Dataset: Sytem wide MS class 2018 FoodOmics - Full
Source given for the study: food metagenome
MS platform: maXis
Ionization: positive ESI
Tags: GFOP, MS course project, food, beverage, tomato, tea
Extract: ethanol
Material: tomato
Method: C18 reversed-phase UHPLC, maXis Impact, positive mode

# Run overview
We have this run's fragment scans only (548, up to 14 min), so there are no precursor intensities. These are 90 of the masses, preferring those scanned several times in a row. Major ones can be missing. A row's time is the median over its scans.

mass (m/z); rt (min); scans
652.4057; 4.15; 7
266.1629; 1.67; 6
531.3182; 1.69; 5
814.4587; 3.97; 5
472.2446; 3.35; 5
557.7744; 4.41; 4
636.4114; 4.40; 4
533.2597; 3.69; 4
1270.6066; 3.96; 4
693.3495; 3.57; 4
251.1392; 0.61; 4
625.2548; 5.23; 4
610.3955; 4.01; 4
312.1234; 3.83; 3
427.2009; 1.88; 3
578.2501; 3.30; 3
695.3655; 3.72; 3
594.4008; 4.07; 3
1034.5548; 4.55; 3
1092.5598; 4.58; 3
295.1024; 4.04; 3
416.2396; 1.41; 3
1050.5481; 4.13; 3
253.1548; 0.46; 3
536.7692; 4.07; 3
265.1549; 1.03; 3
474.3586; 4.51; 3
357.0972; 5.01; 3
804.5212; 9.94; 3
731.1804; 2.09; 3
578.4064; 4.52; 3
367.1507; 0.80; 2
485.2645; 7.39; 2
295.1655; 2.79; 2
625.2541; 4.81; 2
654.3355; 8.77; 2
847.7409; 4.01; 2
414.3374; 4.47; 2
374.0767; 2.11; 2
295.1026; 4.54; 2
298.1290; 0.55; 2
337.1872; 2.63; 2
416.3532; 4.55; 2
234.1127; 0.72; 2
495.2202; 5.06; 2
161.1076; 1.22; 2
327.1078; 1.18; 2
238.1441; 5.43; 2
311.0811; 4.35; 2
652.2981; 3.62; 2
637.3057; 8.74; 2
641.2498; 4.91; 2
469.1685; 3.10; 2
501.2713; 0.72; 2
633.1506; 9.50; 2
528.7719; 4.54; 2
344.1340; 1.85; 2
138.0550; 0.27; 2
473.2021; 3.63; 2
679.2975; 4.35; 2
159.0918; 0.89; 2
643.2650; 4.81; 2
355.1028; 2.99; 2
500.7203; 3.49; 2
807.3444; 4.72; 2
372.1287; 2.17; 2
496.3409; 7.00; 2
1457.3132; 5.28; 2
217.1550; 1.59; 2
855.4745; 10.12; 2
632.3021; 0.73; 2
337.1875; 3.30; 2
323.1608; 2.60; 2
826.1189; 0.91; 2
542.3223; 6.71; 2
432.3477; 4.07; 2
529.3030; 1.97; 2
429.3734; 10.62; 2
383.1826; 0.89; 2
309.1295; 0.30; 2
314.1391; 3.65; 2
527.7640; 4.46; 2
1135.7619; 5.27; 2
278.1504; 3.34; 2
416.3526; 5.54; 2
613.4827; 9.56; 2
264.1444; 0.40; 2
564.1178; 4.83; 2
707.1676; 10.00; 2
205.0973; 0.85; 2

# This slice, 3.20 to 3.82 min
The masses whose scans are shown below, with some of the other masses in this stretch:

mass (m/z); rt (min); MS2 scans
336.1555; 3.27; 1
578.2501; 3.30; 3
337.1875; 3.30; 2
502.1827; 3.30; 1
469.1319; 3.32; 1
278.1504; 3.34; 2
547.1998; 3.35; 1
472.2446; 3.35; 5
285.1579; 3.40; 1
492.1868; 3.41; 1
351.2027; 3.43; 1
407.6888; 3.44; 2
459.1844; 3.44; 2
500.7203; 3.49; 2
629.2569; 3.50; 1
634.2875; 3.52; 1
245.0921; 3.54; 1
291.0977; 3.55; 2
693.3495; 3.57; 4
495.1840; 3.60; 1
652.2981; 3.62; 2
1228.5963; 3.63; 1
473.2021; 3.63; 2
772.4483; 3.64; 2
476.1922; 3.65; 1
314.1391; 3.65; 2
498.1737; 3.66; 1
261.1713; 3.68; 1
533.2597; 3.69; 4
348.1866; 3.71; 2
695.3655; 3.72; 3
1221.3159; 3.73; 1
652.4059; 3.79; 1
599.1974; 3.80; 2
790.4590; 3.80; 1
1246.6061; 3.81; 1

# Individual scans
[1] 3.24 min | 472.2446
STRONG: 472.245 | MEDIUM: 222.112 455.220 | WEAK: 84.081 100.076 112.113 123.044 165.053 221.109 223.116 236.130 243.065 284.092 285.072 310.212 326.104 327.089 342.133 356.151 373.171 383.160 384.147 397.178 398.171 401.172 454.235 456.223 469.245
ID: Ion C25H34N3O6+, likely [M+H]+ of C25H33N3O6; structure open. Estimated probability 0.92.
Fragment ions:
472.245 precursor
454.235 C25H32N3O5+
401.172 C21H25N2O6+
398.171 C21H24N3O5+
383.160 C21H23N2O5+
342.133 C19H20NO5+
310.212 C16H28N3O3+
284.092 C16H14NO4+
243.065 C14H11O4+
222.112 C12H16NO3+
165.053 C7H7N3O2+•
123.044 C7H7O2+
112.113 C7H14N+
100.076 C5H10NO+
84.081 C5H10N+

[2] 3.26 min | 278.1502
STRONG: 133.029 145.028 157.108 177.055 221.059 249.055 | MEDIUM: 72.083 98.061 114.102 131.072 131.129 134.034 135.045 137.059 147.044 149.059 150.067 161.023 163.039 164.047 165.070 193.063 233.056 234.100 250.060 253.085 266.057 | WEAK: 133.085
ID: Ion formula probably C14H20N3O3+. Estimated probability 0.53.
Fragment ions:
234.100 C12H14N2O3+•
177.055 C10H9O3+
165.070 C13H9+
164.047 C9H8O3+•
163.039 C9H7O3+
161.023 C9H5O3+
150.067 C7H8N3O+
149.059 C9H9O2+
147.044 C9H7O2+
145.028 C9H5O2+
137.059 C8H9O2+
135.045 C8H7O2+
133.029 C8H5O2+
114.102 C5H12N3+
98.061 C5H8NO+

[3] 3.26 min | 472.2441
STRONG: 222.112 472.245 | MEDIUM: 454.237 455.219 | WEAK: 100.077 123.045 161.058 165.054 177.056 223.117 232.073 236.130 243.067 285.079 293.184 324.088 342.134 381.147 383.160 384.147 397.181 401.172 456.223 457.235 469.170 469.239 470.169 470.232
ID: Ion C25H34N3O6+, likely [M+H]+ of C25H33N3O6; structure open. Estimated probability 0.90.
Fragment ions:
472.245 precursor
455.219 C25H31N2O6+
401.172 C21H25N2O6+
383.160 C21H23N2O5+
342.134 C19H20NO5+
232.073 C13H12O4+•
222.112 C12H16NO3+
177.056 C10H9O3+
165.054 C9H9O3+
123.045 C7H7O2+
100.077 C5H10NO+

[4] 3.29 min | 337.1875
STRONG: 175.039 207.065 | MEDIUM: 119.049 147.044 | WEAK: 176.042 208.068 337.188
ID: [M+H]+ of C16H24N4O4: Sinapoylagmatine, COc1cc(C=CC(=O)NCCCCN=C(N)N)cc(OC)c1O, or an isomer much like it. Estimated probability 0.93. Class: Cinnamic acids and derivatives.
Chance of each structure for C16H24N4O4 [M+H]+:
0.44 Sinapoylagmatine, COc1cc(C=CC(=O)NCCCCN=C(N)N)cc(OC)c1O
0.56 not listed
Fragment ions:
337.188 precursor
207.065 C11H11O4+
175.039 C10H7O3+
147.044 C9H7O2+
119.049 C8H7O+

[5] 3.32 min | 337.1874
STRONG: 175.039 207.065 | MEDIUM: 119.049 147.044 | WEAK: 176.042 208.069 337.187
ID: [M+H]+ of C16H24N4O4: Sinapoylagmatine, COc1cc(C=CC(=O)NCCCCN=C(N)N)cc(OC)c1O, or an isomer much like it. Estimated probability 0.93. Class: Cinnamic acids and derivatives.
Chance of each structure for C16H24N4O4 [M+H]+:
0.44 Sinapoylagmatine, COc1cc(C=CC(=O)NCCCCN=C(N)N)cc(OC)c1O
0.56 not listed
Fragment ions:
337.187 precursor
207.065 C11H11O4+
175.039 C10H7O3+
147.044 C9H7O2+
119.049 C8H7O+

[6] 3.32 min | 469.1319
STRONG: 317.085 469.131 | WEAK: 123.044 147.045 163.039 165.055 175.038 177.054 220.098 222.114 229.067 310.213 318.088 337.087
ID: [M+Na]+ of C19H26O12; probably Gaultherin, COC(=O)c1ccccc1OC1OC(COC2OCC(O)C(O)C2O)C(O)C(O)C1O or a near isomer. Estimated probability 0.84. Class: Organooxygen compounds.
Chance of each structure for C19H26O12 [M+Na]+:
0.38 Gaultherin, COC(=O)c1ccccc1OC1OC(COC2OCC(O)C(O)C2O)C(O)C(O)C1O
0.62 not listed
Fragment ions:
469.131 precursor
317.085 C11H18NaO9+
177.054 C10H9O3+
175.038 C10H7O3+
165.055 C9H9O3+
163.039 C9H7O3+
147.045 C9H7O2+
123.044 C7H7O2+

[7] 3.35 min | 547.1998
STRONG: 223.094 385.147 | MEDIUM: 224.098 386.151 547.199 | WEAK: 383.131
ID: Ion C22H36NaO14+, likely [M+Na]+ of C22H36O14; structure open. Estimated probability 0.98.
Fragment ions:
547.199 precursor
385.147 C16H26NaO9+
383.131 C16H24NaO9+
223.094 C10H16NaO4+

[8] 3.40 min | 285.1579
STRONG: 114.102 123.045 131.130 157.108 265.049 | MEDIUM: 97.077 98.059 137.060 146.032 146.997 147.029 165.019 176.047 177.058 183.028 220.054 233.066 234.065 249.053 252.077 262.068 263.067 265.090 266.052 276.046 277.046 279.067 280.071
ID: Fragments with one fitting formula: 131.130 C5H15N4+, 114.102 C5H12N3+.

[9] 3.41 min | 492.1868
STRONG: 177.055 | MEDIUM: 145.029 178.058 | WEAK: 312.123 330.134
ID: The ion is C24H30NO10+. Estimated probability 1.00.
Fragment ions:
330.134 C18H20NO5+
312.123 C18H18NO4+
177.055 C10H9O3+
145.029 C9H5O2+

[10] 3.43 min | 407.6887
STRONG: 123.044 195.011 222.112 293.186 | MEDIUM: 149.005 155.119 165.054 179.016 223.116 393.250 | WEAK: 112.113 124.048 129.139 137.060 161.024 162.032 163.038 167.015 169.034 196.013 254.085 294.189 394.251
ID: Fragments with one fitting formula: 129.139 C7H17N2+, 123.044 C7H7O2+, 112.113 C7H14N+.

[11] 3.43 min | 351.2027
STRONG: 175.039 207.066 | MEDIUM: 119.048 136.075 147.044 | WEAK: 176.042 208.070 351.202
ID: Ion C17H27N4O4+, likely [M+H]+ of C17H26N4O4; structure open. Estimated probability 0.83. Class: Cinnamic acids and derivatives.
Chance of each structure for C17H26N4O4 [M+H]+:
0.11 CNC(=N)NCCCCNC(=O)C=Cc1cc(OC)c(O)c(OC)c1 (in silico)
0.89 not listed
Fragment ions:
351.202 precursor
207.066 C11H11O4+
175.039 C10H7O3+
147.044 C9H7O2+
136.075 C8H10NO+
119.048 C8H7O+

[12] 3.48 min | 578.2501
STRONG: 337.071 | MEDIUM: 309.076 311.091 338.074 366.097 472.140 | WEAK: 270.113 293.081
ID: Ion C31H36N3O8+, likely [M+H]+ of C31H35N3O8; structure open. Estimated probability 0.76.
Fragment ions:
366.097 C20H16NO6+
337.071 C19H13O6+
311.091 C18H15O5+
309.076 C18H13O5+
293.081 C18H13O4+
270.113 C16H16NO3+

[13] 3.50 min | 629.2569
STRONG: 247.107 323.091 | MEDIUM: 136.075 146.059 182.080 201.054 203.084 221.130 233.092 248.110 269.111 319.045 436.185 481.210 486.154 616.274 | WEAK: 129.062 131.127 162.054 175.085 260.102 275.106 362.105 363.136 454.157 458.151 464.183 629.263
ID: Unassigned.

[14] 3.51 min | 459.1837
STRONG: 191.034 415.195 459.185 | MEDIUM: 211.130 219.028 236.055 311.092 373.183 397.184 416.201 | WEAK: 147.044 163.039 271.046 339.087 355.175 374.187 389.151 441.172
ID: Ion C19H32NaO11+, likely [M+Na]+ of C19H32O11; structure open. A better scan would help confirm this. Estimated probability 0.84.
Fragment ions:
459.185 precursor
441.172 C19H30NaO10+
415.195 C18H32NaO9+
397.184 C18H30NaO8+
373.183 C16H30NaO8+
355.175 C18H27O7+
219.028 C11H7O5+
211.130 C10H20NaO3+
191.034 C10H7O4+
163.039 C9H7O3+
147.044 C9H7O2+

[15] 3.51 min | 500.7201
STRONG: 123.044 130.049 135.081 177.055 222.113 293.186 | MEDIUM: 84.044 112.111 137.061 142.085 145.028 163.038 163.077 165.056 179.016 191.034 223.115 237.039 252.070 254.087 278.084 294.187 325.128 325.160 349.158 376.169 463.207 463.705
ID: Fragments with one fitting formula: 135.081 C9H11O+, 123.044 C7H7O2+, 84.044 C4H6NO+.

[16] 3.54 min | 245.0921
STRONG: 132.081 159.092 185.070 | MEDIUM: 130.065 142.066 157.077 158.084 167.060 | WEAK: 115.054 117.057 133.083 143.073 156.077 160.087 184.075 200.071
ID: The ion is C13H13N2O3+. Estimated probability 0.99. Class: Indoles and derivatives.
Fragment ions:
200.071 C12H10NO2+
185.070 C11H9N2O+
167.060 C11H7N2+
159.092 C10H11N2+
158.084 C10H10N2+•
157.077 C10H9N2+
142.066 C10H8N+
132.081 C9H10N+
130.065 C9H8N+
115.054 C9H7+

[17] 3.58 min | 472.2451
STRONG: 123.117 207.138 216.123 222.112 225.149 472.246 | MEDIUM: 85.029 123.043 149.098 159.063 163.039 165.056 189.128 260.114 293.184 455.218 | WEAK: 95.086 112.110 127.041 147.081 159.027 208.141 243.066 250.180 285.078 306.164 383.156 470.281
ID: Ion formula probably C25H34N3O6+. Estimated probability 0.80.
Chance of each structure for C25H33N3O6 [M+H]+:
0.15 O=C(C=Cc1ccc(O)c(O)c1)NCCCCNCCCNC(=O)CCc1ccc(O)c(O)c1
0.07 O=C(C=Cc1ccc(O)c(O)c1)NCCCNCCCCNC(=O)CCc1ccc(O)c(O)c1
0.78 not listed
Fragment ions:
472.246 precursor
455.218 C25H31N2O6+
250.180 C15H24NO2+
243.066 C14H11O4+
225.149 C13H21O3+
222.112 C12H16NO3+
216.123 C10H18NO4+
207.138 C13H19O2+
189.128 C13H17O+
163.039 C9H7O3+
147.081 C10H11O+
123.117 C9H15+
95.086 C7H11+

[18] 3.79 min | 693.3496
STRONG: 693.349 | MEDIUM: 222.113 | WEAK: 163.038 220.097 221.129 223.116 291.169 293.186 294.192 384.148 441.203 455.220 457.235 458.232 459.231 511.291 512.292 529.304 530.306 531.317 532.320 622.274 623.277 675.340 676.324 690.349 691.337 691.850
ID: [M+H]+ of C37H48N4O9, probably O=C(C=Cc1ccc(O)c(O)c1)NCCCN(CCCCNCCCNC(=O)CCc1ccc(O)c(O)c1)C(=O)CCc1ccc(O)c(O)c1. Estimated probability 0.70. Class: Phenols.
Chance of each structure for C37H48N4O9 [M+H]+:
0.70 O=C(C=Cc1ccc(O)c(O)c1)NCCCN(CCCCNCCCNC(=O)CCc1ccc(O)c(O)c1)C(=O)CCc1ccc(O)c(O)c1
0.30 not listed
Fragment ions:
693.349 precursor
676.324 C37H46N3O9+
675.340 C37H47N4O8+
622.274 C33H40N3O9+
531.317 C28H43N4O6+
441.203 C24H29N2O6+
293.186 C16H25N2O3+ (*CCCCNCCCNC(=O)CCc1ccc(O)c(O)c1)
291.169 C16H23N2O3+
222.113 C12H16NO3+
221.129 C12H17N2O2+
220.097 C12H14NO3+
163.038 C7H5N3O2+•

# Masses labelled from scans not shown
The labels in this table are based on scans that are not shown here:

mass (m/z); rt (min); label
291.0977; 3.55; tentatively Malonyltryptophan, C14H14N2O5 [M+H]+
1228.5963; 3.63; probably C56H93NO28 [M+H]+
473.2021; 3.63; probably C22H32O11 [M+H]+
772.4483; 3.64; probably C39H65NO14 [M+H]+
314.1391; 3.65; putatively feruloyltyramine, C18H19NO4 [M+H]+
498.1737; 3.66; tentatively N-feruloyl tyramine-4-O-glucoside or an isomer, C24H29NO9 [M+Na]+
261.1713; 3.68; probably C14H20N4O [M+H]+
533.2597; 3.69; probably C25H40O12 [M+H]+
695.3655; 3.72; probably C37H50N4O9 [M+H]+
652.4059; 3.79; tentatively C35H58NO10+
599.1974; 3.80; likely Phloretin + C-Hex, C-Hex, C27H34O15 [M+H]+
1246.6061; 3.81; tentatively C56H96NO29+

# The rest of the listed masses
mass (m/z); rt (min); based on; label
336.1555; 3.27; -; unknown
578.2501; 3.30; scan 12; probably C31H35N3O8 [M+H]+
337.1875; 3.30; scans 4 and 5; Sinapoylagmatine or an isomer, C16H24N4O4 [M+H]+
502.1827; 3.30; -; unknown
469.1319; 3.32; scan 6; likely Gaultherin or an isomer, C19H26O12 [M+Na]+
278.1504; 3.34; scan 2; tentatively C14H20N3O3+
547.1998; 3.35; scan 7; probably C22H36O14 [M+Na]+
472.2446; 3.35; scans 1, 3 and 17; probably C25H33N3O6 [M+H]+
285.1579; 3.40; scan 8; unknown
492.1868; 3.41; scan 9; C24H30NO10+
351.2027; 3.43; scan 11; probably C17H26N4O4 [M+H]+
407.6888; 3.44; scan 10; unknown
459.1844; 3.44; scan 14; probably C19H32O11 [M+Na]+
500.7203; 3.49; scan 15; unknown
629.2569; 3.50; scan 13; unknown
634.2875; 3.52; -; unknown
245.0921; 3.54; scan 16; C13H13N2O3+
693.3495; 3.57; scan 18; likely O=C(C=Cc1ccc(O)c(O)c1)NCCCN(CCCCNCCCNC(=O)CCc1ccc(O)c(O)c1)C(=O)CCc1ccc(O)c(O)c1, C37H48N4O9 [M+H]+
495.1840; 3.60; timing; probably [M+Na]+ of the molecule that gives 473.2021 (C22H32O11)
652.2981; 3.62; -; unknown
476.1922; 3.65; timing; probably [M+H]+ of the molecule that gives 498.1737 (tentatively N-feruloyl tyramine-4-O-glucoside or an isomer)
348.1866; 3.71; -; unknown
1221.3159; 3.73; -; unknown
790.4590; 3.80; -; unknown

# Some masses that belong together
- At 3.63 min, 2 masses probably come from one molecule, C22H32O11: 473.2021 [M+H]+ and 495.1840 [M+Na]+.
- At 3.66 min, 2 masses probably come from one molecule, tentatively N-feruloyl tyramine-4-O-glucoside or an isomer (C24H29NO9): 498.1737 [M+Na]+ and 476.1922 [M+H]+.